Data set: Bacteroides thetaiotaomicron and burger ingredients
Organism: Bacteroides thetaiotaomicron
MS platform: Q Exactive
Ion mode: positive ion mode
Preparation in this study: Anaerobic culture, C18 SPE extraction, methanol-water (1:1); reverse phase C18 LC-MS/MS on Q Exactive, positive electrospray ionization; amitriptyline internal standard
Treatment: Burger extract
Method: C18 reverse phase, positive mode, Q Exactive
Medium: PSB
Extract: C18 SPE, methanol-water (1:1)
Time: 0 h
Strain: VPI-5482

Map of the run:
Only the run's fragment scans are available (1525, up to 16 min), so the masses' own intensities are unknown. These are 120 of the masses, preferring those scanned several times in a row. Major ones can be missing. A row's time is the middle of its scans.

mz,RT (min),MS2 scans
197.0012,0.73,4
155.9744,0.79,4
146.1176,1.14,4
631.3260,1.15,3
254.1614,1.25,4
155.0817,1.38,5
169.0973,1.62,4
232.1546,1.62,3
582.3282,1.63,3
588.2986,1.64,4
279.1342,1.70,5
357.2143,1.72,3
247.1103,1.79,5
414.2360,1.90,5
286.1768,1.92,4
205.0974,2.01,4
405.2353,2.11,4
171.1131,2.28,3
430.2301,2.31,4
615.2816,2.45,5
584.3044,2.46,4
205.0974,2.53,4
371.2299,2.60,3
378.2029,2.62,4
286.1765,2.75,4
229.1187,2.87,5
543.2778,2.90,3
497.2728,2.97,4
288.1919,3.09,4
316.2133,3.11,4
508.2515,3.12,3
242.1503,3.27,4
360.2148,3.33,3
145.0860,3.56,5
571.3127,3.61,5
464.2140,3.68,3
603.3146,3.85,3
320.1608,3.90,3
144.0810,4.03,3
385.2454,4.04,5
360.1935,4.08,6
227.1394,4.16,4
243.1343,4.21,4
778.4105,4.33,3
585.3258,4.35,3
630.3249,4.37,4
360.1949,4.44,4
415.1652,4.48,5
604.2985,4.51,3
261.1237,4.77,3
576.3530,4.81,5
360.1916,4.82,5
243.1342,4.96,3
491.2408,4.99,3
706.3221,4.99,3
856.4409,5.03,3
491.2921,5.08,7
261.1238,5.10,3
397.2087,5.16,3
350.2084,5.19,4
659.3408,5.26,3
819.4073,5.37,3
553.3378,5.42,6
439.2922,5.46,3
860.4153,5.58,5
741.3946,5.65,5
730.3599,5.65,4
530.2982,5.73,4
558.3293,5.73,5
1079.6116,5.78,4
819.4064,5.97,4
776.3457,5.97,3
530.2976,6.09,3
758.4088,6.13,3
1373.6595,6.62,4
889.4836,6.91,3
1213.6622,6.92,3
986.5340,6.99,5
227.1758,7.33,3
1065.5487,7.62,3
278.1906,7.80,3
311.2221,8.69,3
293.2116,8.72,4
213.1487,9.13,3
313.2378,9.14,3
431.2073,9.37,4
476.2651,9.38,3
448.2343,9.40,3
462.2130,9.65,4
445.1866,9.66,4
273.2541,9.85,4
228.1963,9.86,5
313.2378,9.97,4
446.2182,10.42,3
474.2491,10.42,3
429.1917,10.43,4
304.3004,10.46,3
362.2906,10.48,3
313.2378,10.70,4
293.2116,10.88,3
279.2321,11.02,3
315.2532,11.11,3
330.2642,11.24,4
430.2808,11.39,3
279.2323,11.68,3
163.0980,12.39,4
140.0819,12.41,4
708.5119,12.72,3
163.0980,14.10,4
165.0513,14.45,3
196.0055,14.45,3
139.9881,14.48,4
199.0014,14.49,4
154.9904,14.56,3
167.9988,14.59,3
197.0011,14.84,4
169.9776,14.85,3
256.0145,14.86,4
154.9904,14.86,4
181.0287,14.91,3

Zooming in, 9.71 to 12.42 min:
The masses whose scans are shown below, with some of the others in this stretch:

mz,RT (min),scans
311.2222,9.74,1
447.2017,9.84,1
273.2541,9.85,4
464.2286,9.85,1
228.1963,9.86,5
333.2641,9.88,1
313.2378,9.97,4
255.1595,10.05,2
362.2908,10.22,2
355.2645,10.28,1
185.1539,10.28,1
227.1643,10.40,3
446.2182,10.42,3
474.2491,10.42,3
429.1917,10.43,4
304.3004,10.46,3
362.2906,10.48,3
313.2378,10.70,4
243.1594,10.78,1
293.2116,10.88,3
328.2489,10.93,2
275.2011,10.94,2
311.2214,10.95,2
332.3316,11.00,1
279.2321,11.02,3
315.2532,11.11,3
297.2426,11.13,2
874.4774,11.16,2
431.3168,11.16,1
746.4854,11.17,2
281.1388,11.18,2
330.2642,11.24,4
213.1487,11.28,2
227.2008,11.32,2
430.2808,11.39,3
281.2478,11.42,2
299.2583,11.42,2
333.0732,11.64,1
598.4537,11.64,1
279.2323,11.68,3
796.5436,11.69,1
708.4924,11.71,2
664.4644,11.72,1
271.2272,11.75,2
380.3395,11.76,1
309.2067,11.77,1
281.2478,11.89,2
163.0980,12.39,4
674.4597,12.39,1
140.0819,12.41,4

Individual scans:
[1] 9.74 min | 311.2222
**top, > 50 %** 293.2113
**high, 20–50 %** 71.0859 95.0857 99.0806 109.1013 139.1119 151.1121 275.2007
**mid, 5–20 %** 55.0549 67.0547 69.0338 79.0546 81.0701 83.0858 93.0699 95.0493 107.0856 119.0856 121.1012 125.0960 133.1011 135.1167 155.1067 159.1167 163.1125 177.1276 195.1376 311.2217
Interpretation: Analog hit: FA 18:3;O | [M+H]+ | delta +15.9949 | +O. (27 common, 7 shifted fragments) Ion C18H31O4+, neutral C18H30O4. Treat the relationship as a lead only.
Peak formulas, by exact mass: 55.0549 = C4H7+; 67.0547 = C5H7+; 71.0859 = C5H11+; 79.0546 = C6H7+; 81.0701 = C6H9+; 83.0858 = C6H11+; 93.0699 = C7H9+; 95.0493 = C6H7O+; 95.0857 = C7H11+; 99.0806 = C6H11O+; 107.0856 = C8H11+; 109.1013 = C8H13+; 119.0856 = C9H11+; 121.1012 = C9H13+; 125.0960 = C8H13O+; 133.1011 = C10H13+; 135.1167 = C10H15+; 139.1119 = C9H15O+; 151.1121 = C10H15O+; 159.1167 = C12H15+; 163.1125 = C11H15O+; 177.1276 = C12H17O+; 195.1376 = C12H19O2+; 293.2113 = C18H29O3+; 311.2217 = precursor

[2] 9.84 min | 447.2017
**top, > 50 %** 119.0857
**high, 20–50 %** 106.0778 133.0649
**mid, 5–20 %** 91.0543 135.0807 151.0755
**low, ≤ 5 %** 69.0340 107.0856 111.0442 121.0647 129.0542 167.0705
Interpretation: Ion C24H31O8+, likely [M+H]+ of C24H30O8; structure open.
Possible structures for C24H30O8 [M+H]+ (probability): COc1ccc(C2OC3COC(c4ccc(C)c(C)c4)OC3C(C(O)CO)O2)cc1OC, p=0.13; COc1ccc(C2OCC3OC(c4ccc(C)c(C)c4)OC(C(O)CO)C3O2)cc1OC, p=0.09; other, p=0.78
Peak formulas, by exact mass: 69.0340 = C4H5O+; 91.0543 = C7H7+; 106.0778 = C8H10+•; 119.0857 = C9H11+; 121.0647 = C8H9O+; 133.0649 = C9H9O+; 135.0807 = C9H11O+; 151.0755 = C9H11O2+; 167.0705 = C9H11O3+

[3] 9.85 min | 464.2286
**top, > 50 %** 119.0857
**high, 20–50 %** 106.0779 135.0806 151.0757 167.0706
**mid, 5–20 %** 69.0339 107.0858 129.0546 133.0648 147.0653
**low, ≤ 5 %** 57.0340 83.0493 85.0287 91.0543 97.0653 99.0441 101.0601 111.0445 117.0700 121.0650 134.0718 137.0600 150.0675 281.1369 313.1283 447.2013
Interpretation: Appears at about the same time as scan 2, and together they fit one molecule, C24H30O8, as [M+H]+ there and [M+NH4]+ here. The ion is then C24H34NO8+.
Possible structures for C24H30O8 [M+NH4]+ (probability): COc1ccc(C2OCC3OC(c4ccc(C)c(C)c4)OC(C(O)CO)C3O2)cc1OC, p=0.16; COc1ccc(C2OC3COC(c4ccc(C)c(C)c4)OC3C(C(O)CO)O2)cc1OC, p=0.03; other, p=0.81
Peak formulas, by exact mass: 69.0339 = C4H5O+; 91.0543 = C7H7+; 106.0779 = C8H10+•; 107.0858 = C8H11+; 119.0857 = C9H11+; 129.0546 = C6H9O3+; 133.0648 = C9H9O+; 135.0806 = C9H11O+; 147.0653 = C6H11O4+; 151.0757 = C9H11O2+; 167.0706 = C9H11O3+

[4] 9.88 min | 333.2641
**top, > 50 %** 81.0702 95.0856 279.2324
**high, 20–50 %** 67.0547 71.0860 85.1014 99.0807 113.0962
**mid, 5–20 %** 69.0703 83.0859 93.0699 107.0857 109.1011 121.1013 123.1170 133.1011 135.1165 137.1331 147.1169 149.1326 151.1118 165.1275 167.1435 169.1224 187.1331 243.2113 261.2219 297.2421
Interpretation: Ion C18H37O5+, likely [M+H]+ of C18H36O5; structure open.
Possible structures for C18H36O5 [M+H]+ (probability): CCCCCC(O)C(O)CC(O)CCCCCCCCC(=O)O (in silico), p=0.05; 9,10,13-trihydroxystearic acid, CCCCCC(O)CCC(O)C(O)CCCCCCCC(=O)O, p=0.04; 9,12,13-trihydroxyoctadecanoic acid, CCCCCC(O)C(O)CCC(O)CCCCCCCC(=O)O (in silico), p=0.03; other, p=0.88
Peak formulas, by exact mass: 67.0547 = C5H7+; 69.0703 = C5H9+; 71.0860 = C5H11+; 81.0702 = C6H9+; 83.0859 = C6H11+; 85.1014 = C6H13+; 93.0699 = C7H9+; 95.0856 = C7H11+; 99.0807 = C6H11O+; 107.0857 = C8H11+; 109.1011 = C8H13+; 113.0962 = C7H13O+; 121.1013 = C9H13+; 123.1170 = C9H15+; 133.1011 = C10H13+; 135.1165 = C10H15+; 137.1331 = C10H17+; 147.1169 = C11H15+; 149.1326 = C11H17+; 151.1118 = C10H15O+; 165.1275 = C11H17O+; 167.1435 = C11H19O+; 169.1224 = C10H17O2+; 187.1331 = C10H19O3+; 243.2113 = C18H27+; 261.2219 = C18H29O+; 279.2324 = C18H31O2+; 297.2421 = C18H33O3+

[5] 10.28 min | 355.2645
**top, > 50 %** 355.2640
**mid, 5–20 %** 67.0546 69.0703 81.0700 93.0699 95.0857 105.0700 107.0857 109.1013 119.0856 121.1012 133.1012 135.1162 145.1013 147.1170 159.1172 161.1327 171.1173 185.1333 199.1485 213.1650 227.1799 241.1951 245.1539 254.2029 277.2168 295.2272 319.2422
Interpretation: Ion formula C24H35O2+; adduct and structure open.
Possible structures for C24H38O4 [M+H-2H2O]+ (probability): Apocholic acid, CC(CCC(=O)O)C1CCC2=C3CCC4CC(O)CCC4(C)C3CC(O)C21C, p=0.33; CC(CCC(=O)O)C1CCC2C3C(O)CC4CCC=CC4(C)C3CC(O)C12C, p=0.11; other, p=0.56
Peak formulas, by exact mass: 67.0546 = C5H7+; 69.0703 = C5H9+; 81.0700 = C6H9+; 93.0699 = C7H9+; 95.0857 = C7H11+; 105.0700 = C8H9+; 107.0857 = C8H11+; 109.1013 = C8H13+; 119.0856 = C9H11+; 121.1012 = C9H13+; 133.1012 = C10H13+; 135.1162 = C10H15+; 145.1013 = C11H13+; 147.1170 = C11H15+; 159.1172 = C12H15+; 161.1327 = C12H17+; 171.1173 = C13H15+; 185.1333 = C14H17+; 199.1485 = C15H19+; 213.1650 = C16H21+; 227.1799 = C17H23+; 241.1951 = C18H25+; 245.1539 = C16H21O2+; 254.2029 = C19H26+•; 277.2168 = C18H29O2+; 319.2422 = C24H31+; 355.2640 = precursor

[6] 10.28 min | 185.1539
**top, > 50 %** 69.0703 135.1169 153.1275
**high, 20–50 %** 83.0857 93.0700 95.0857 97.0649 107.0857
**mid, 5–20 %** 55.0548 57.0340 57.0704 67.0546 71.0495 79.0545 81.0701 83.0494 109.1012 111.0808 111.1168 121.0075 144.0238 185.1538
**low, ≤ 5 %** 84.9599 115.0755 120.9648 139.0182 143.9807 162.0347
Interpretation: Ion formula C11H21O2+; adduct and structure open.
Peak formulas, by exact mass: 55.0548 = C4H7+; 57.0340 = C3H5O+; 57.0704 = C4H9+; 67.0546 = C5H7+; 69.0703 = C5H9+; 71.0495 = C4H7O+; 79.0545 = C6H7+; 81.0701 = C6H9+; 83.0494 = C5H7O+; 83.0857 = C6H11+; 93.0700 = C7H9+; 95.0857 = C7H11+; 97.0649 = C6H9O+; 107.0857 = C8H11+; 109.1012 = C8H13+; 111.0808 = C7H11O+; 111.1168 = C8H15+; 135.1169 = C10H15+; 153.1275 = C10H17O+; 185.1538 = precursor

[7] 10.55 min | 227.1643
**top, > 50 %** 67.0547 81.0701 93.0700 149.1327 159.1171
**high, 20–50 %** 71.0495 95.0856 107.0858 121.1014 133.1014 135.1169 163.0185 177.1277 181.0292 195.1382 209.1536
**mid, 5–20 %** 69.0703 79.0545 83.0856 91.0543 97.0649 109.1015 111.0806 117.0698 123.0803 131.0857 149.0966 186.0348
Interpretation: Ion formula C13H23O3+; adduct and structure open.
Peak formulas, by exact mass: 67.0547 = C5H7+; 69.0703 = C5H9+; 71.0495 = C4H7O+; 79.0545 = C6H7+; 81.0701 = C6H9+; 83.0856 = C6H11+; 91.0543 = C7H7+; 93.0700 = C7H9+; 95.0856 = C7H11+; 97.0649 = C6H9O+; 107.0858 = C8H11+; 109.1015 = C8H13+; 111.0806 = C7H11O+; 117.0698 = C9H9+; 121.1014 = C9H13+; 123.0803 = C8H11O+; 131.0857 = C10H11+; 133.1014 = C10H13+; 135.1169 = C10H15+; 149.0966 = C10H13O+; 149.1327 = C11H17+; 159.1171 = C12H15+; 177.1277 = C12H17O+; 195.1382 = C12H19O2+; 209.1536 = C13H21O2+

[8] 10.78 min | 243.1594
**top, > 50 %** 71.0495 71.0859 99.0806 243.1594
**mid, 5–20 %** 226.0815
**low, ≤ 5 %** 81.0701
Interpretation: Ion formula C13H23O4+; adduct and structure open.
Possible structures for C13H24O5 [M+H-H2O]+ (probability): (3-butanoyloxy-2-hydroxypropyl) hexanoate, CCCCCC(=O)OCC(O)COC(=O)CCC, p=0.13; (1-butanoyloxy-3-hydroxypropan-2-yl) hexanoate, CCCCCC(=O)OC(CO)COC(=O)CCC (in silico), p=0.04; other, p=0.83
Peak formulas, by exact mass: 71.0495 = C4H7O+; 71.0859 = C5H11+; 99.0806 = C6H11O+; 243.1594 = precursor

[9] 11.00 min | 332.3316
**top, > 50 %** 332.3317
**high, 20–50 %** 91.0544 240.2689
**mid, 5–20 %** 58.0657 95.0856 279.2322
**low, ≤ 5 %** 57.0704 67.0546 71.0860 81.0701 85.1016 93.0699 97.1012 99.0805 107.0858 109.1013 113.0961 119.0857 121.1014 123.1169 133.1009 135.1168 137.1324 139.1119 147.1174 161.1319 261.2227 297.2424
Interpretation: Likely Benzyl-dimethyl-tetradecylammonium, CCCCCCCCCCCCCC[N+](C)(C)Cc1ccccc1 or a close isomer (C23H42N, [M]+). Likely class: Benzene and substituted derivatives.
Peak formulas, by exact mass: 57.0704 = C4H9+; 58.0657 = C3H8N+; 67.0546 = C5H7+; 71.0860 = C5H11+; 81.0701 = C6H9+; 91.0544 = C7H7+; 95.0856 = C7H11+; 107.0858 = C8H11+; 109.1013 = C8H13+; 123.1169 = C9H15+; 147.1174 = C11H15+; 161.1319 = C12H17+; 240.2689 = C16H34N+; 332.3317 = precursor

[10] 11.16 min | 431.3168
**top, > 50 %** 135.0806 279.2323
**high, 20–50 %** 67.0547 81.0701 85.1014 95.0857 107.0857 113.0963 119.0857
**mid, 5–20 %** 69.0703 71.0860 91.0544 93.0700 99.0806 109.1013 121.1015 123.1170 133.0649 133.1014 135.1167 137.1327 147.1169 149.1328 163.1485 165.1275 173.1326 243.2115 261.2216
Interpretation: Ion formula C27H43O4+; adduct and structure open.
Peak formulas, by exact mass: 67.0547 = C5H7+; 69.0703 = C5H9+; 71.0860 = C5H11+; 81.0701 = C6H9+; 85.1014 = C6H13+; 91.0544 = C7H7+; 93.0700 = C7H9+; 95.0857 = C7H11+; 99.0806 = C6H11O+; 107.0857 = C8H11+; 109.1013 = C8H13+; 113.0963 = C7H13O+; 119.0857 = C9H11+; 121.1015 = C9H13+; 123.1170 = C9H15+; 133.0649 = C9H9O+; 133.1014 = C10H13+; 135.0806 = C9H11O+; 135.1167 = C10H15+; 137.1327 = C10H17+; 147.1169 = C11H15+; 149.1328 = C11H17+; 163.1485 = C12H19+; 165.1275 = C11H17O+; 173.1326 = C13H17+; 243.2115 = C18H27+; 261.2216 = C18H29O+; 279.2323 = C18H31O2+

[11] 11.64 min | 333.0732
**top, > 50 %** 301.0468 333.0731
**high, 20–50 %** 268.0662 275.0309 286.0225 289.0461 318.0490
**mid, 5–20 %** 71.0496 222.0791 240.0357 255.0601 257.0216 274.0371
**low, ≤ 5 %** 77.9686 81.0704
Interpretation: Best ion formula, uncertain: C16H17N2O2S2+.
Peak formulas, by exact mass: 71.0496 = C4H7O+; 81.0704 = C6H9+; 222.0791 = C14H10N2O+•; 268.0662 = C15H12N2OS+•; 275.0309 = C13H11N2OS2+; 286.0225 = C14H10N2OS2+•; 289.0461 = C14H13N2OS2+; 301.0468 = C15H13N2OS2+; 318.0490 = C15H14N2O2S2+•; 333.0731 = precursor

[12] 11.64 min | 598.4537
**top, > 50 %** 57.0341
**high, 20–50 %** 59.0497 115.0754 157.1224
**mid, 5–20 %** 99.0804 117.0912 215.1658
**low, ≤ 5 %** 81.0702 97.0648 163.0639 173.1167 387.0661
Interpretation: Ion C30H64NO10+, likely [M+NH4]+ of C30H60O10; structure open.
Possible structures for C30H60O10 [M+NH4]+ (probability): C=CCOCC(C)OCC(C)OCC(C)OCC(C)OCC(C)OCC(C)OCC(C)OCC(C)OCC(C)O (in silico), p=0.18; C=CCOC(C)COC(C)COC(C)COC(C)COC(C)COC(C)COC(C)COC(C)COC(C)CO (in silico), p=0.05; other, p=0.77
Peak formulas, by exact mass: 57.0341 = C3H5O+; 59.0497 = C3H7O+; 81.0702 = C6H9+; 99.0804 = C6H11O+; 115.0754 = C6H11O2+; 117.0912 = C6H13O2+; 157.1224 = C9H17O2+

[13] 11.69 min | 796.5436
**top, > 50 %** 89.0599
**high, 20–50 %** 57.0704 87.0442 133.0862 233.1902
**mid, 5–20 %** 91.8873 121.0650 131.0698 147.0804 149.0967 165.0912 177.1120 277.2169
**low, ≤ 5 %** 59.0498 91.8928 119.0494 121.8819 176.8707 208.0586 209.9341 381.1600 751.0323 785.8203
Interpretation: Ion C40H78NO14+, likely [M+NH4]+ of C40H74O14; structure open.
Possible structures for C40H74O14 [M+NH4]+ (probability): Triton X-100.13, CC(C)(C)CC(C)(C)c1ccc(OCCOCCOCCOCCOCCOCCOCCOCCOCCOCCOCCOCCOCCO)cc1, p=0.48; CCCCCCCCc1ccc(OCCOCCOCCOCCOCCOCCOCCOCCOCCOCCOCCOCCOCCO)cc1, p=0.15; other, p=0.37
Peak formulas, by exact mass: 57.0704 = C4H9+; 87.0442 = C4H7O2+; 89.0599 = C4H9O2+; 119.0494 = C8H7O+; 121.0650 = C8H9O+; 131.0698 = C6H11O3+; 133.0862 = C6H13O3+; 147.0804 = C10H11O+; 149.0967 = C10H13O+; 165.0912 = C10H13O2+; 177.1120 = C8H17O4+; 233.1902 = C16H25O+; 277.2169 = C18H29O2+

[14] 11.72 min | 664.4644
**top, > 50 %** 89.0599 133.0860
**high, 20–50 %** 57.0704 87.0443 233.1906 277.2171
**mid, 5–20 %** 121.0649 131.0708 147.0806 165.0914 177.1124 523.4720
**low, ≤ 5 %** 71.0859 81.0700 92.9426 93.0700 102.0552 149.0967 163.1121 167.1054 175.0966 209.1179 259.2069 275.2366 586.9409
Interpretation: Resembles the [M+NH4]+ spectrum of Nonoxynol-9 (CCCCCCCCCc1ccc(OCCOCCOCCOCCOCCOCCOCCOCCOCCO)cc1, m/z 634.4525); the precursor differs by +CH2O. (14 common, 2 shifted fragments) Ion C34H66NO11+, neutral C34H62O11. Treat the relationship as a lead only.
Peak formulas, by exact mass: 57.0704 = C4H9+; 71.0859 = C5H11+; 87.0443 = C4H7O2+; 89.0599 = C4H9O2+; 93.0700 = C7H9+; 121.0649 = C8H9O+; 131.0708 = C6H11O3+; 133.0860 = C6H13O3+; 147.0806 = C10H11O+; 149.0967 = C10H13O+; 163.1121 = C11H15O+; 165.0914 = C10H13O2+; 175.0966 = C8H15O4+; 177.1124 = C8H17O4+; 209.1179 = C12H17O3+; 277.2171 = C18H29O2+

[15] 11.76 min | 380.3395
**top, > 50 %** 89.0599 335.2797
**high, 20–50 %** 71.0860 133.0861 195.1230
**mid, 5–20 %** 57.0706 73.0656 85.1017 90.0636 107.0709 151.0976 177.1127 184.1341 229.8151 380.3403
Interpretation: 3,6,9,12-Tetraoxatetracosan-1-ol, CCCCCCCCCCCCOCCOCCOCCOCCO or a close isomer (C20H42O5, [M+NH4]+). Likely class: Organooxygen compounds.
Possible structures for C20H42O5 [M+NH4]+ (probability): 3,6,9,12-Tetraoxatetracosan-1-ol, CCCCCCCCCCCCOCCOCCOCCOCCO, p=0.39; 2-[2-[2-[2-(5-methylundecoxy)ethoxy]ethoxy]ethoxy]ethanol, CCCCCCC(C)CCCCOCCOCCOCCOCCO, p=0.05; other, p=0.56
Peak formulas, by exact mass: 57.0706 = C4H9+; 71.0860 = C5H11+; 73.0656 = C4H9O+; 85.1017 = C6H13+; 107.0709 = C4H11O3+; 151.0976 = C6H15O4+; 184.1341 = C10H18NO2+; 195.1230 = C8H19O5+; 335.2797 = C18H39O5+; 380.3403 = precursor

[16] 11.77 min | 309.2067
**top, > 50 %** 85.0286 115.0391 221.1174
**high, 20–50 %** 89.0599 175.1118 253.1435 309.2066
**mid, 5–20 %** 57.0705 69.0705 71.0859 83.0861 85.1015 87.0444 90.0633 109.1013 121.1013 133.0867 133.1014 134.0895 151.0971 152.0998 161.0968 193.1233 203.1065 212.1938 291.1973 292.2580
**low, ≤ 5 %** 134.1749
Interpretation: Ion formula C18H29O4+; adduct and structure open.
Peak formulas, by exact mass: 57.0705 = C4H9+; 69.0705 = C5H9+; 71.0859 = C5H11+; 83.0861 = C6H11+; 85.0286 = C4H5O2+; 85.1015 = C6H13+; 87.0444 = C4H7O2+; 109.1013 = C8H13+; 115.0391 = C5H7O3+; 121.1013 = C9H13+; 133.1014 = C10H13+; 151.0971 = C6H15O4+; 161.0968 = C11H13O+; 175.1118 = C12H15O+; 193.1233 = C12H17O2+; 221.1174 = C13H17O3+; 253.1435 = C14H21O4+; 309.2066 = precursor

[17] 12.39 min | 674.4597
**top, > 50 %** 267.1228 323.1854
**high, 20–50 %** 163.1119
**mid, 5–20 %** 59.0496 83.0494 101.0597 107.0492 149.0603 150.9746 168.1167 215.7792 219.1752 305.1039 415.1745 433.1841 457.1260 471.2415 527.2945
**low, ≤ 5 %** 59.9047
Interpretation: By mass alone: 163.1119 C11H15O+, 107.0492 C7H7O+, 101.0597 C5H9O2+, 83.0494 C5H7O+, 59.0496 C3H7O+. No formula scored well. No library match.

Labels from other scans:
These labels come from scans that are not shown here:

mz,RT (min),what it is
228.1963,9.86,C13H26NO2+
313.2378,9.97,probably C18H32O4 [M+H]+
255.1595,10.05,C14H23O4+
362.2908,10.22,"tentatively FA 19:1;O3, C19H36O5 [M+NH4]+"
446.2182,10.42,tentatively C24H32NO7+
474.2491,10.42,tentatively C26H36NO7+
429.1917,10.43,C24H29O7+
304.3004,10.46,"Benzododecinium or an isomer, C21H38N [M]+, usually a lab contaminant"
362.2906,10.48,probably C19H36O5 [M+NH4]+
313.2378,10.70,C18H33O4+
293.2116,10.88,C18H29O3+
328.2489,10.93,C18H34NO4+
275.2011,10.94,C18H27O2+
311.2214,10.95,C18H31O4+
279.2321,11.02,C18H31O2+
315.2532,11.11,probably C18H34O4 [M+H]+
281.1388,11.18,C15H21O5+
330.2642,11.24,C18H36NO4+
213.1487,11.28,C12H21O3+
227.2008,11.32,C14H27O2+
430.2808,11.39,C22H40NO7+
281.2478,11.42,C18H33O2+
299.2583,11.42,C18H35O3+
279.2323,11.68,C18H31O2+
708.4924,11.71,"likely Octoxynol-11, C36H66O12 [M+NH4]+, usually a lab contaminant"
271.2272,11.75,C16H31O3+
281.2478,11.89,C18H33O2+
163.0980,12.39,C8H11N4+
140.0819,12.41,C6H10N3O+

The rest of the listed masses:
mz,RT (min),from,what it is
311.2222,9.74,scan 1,probably C18H30O4 [M+H]+
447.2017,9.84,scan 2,probably C24H30O8 [M+H]+
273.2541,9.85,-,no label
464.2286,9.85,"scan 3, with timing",probably [M+NH4]+ of the molecule that gives 447.2017 (C24H30O8)
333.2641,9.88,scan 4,probably C18H36O5 [M+H]+
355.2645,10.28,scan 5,C24H35O2+
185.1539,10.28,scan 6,C11H21O2+
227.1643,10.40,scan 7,C13H23O3+
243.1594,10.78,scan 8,C13H23O4+
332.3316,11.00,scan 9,"likely Benzyl-dimethyl-tetradecylammonium or an isomer, C23H42N [M]+, usually a lab contaminant"
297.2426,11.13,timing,probably [M+H-H2O]+ of the molecule that gives 315.2532 (C18H34O4)
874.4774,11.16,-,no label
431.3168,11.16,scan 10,C27H43O4+
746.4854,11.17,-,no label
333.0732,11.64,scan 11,tentatively C16H17N2O2S2+
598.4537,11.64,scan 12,probably C30H60O10 [M+NH4]+
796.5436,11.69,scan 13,"probably C40H74O14 [M+NH4]+, in a PEG-type series, so probably a contaminant"
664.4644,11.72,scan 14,"probably C34H62O11 [M+NH4]+, in a PEG-type series, so probably a contaminant"
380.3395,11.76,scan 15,"3,6,9,12-Tetraoxatetracosan-1-ol or an isomer, C20H42O5 [M+NH4]+, usually a lab contaminant"
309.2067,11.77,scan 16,C18H29O4+
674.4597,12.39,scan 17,no label

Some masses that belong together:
- At 9.84 min, 2 masses probably come from one molecule, C24H30O8: 447.2017 [M+H]+ and 464.2286 [M+NH4]+.
- At 11.11 min, 2 masses probably come from one molecule, C18H34O4: 315.2532 [M+H]+ and 297.2426 [M+H-H2O]+.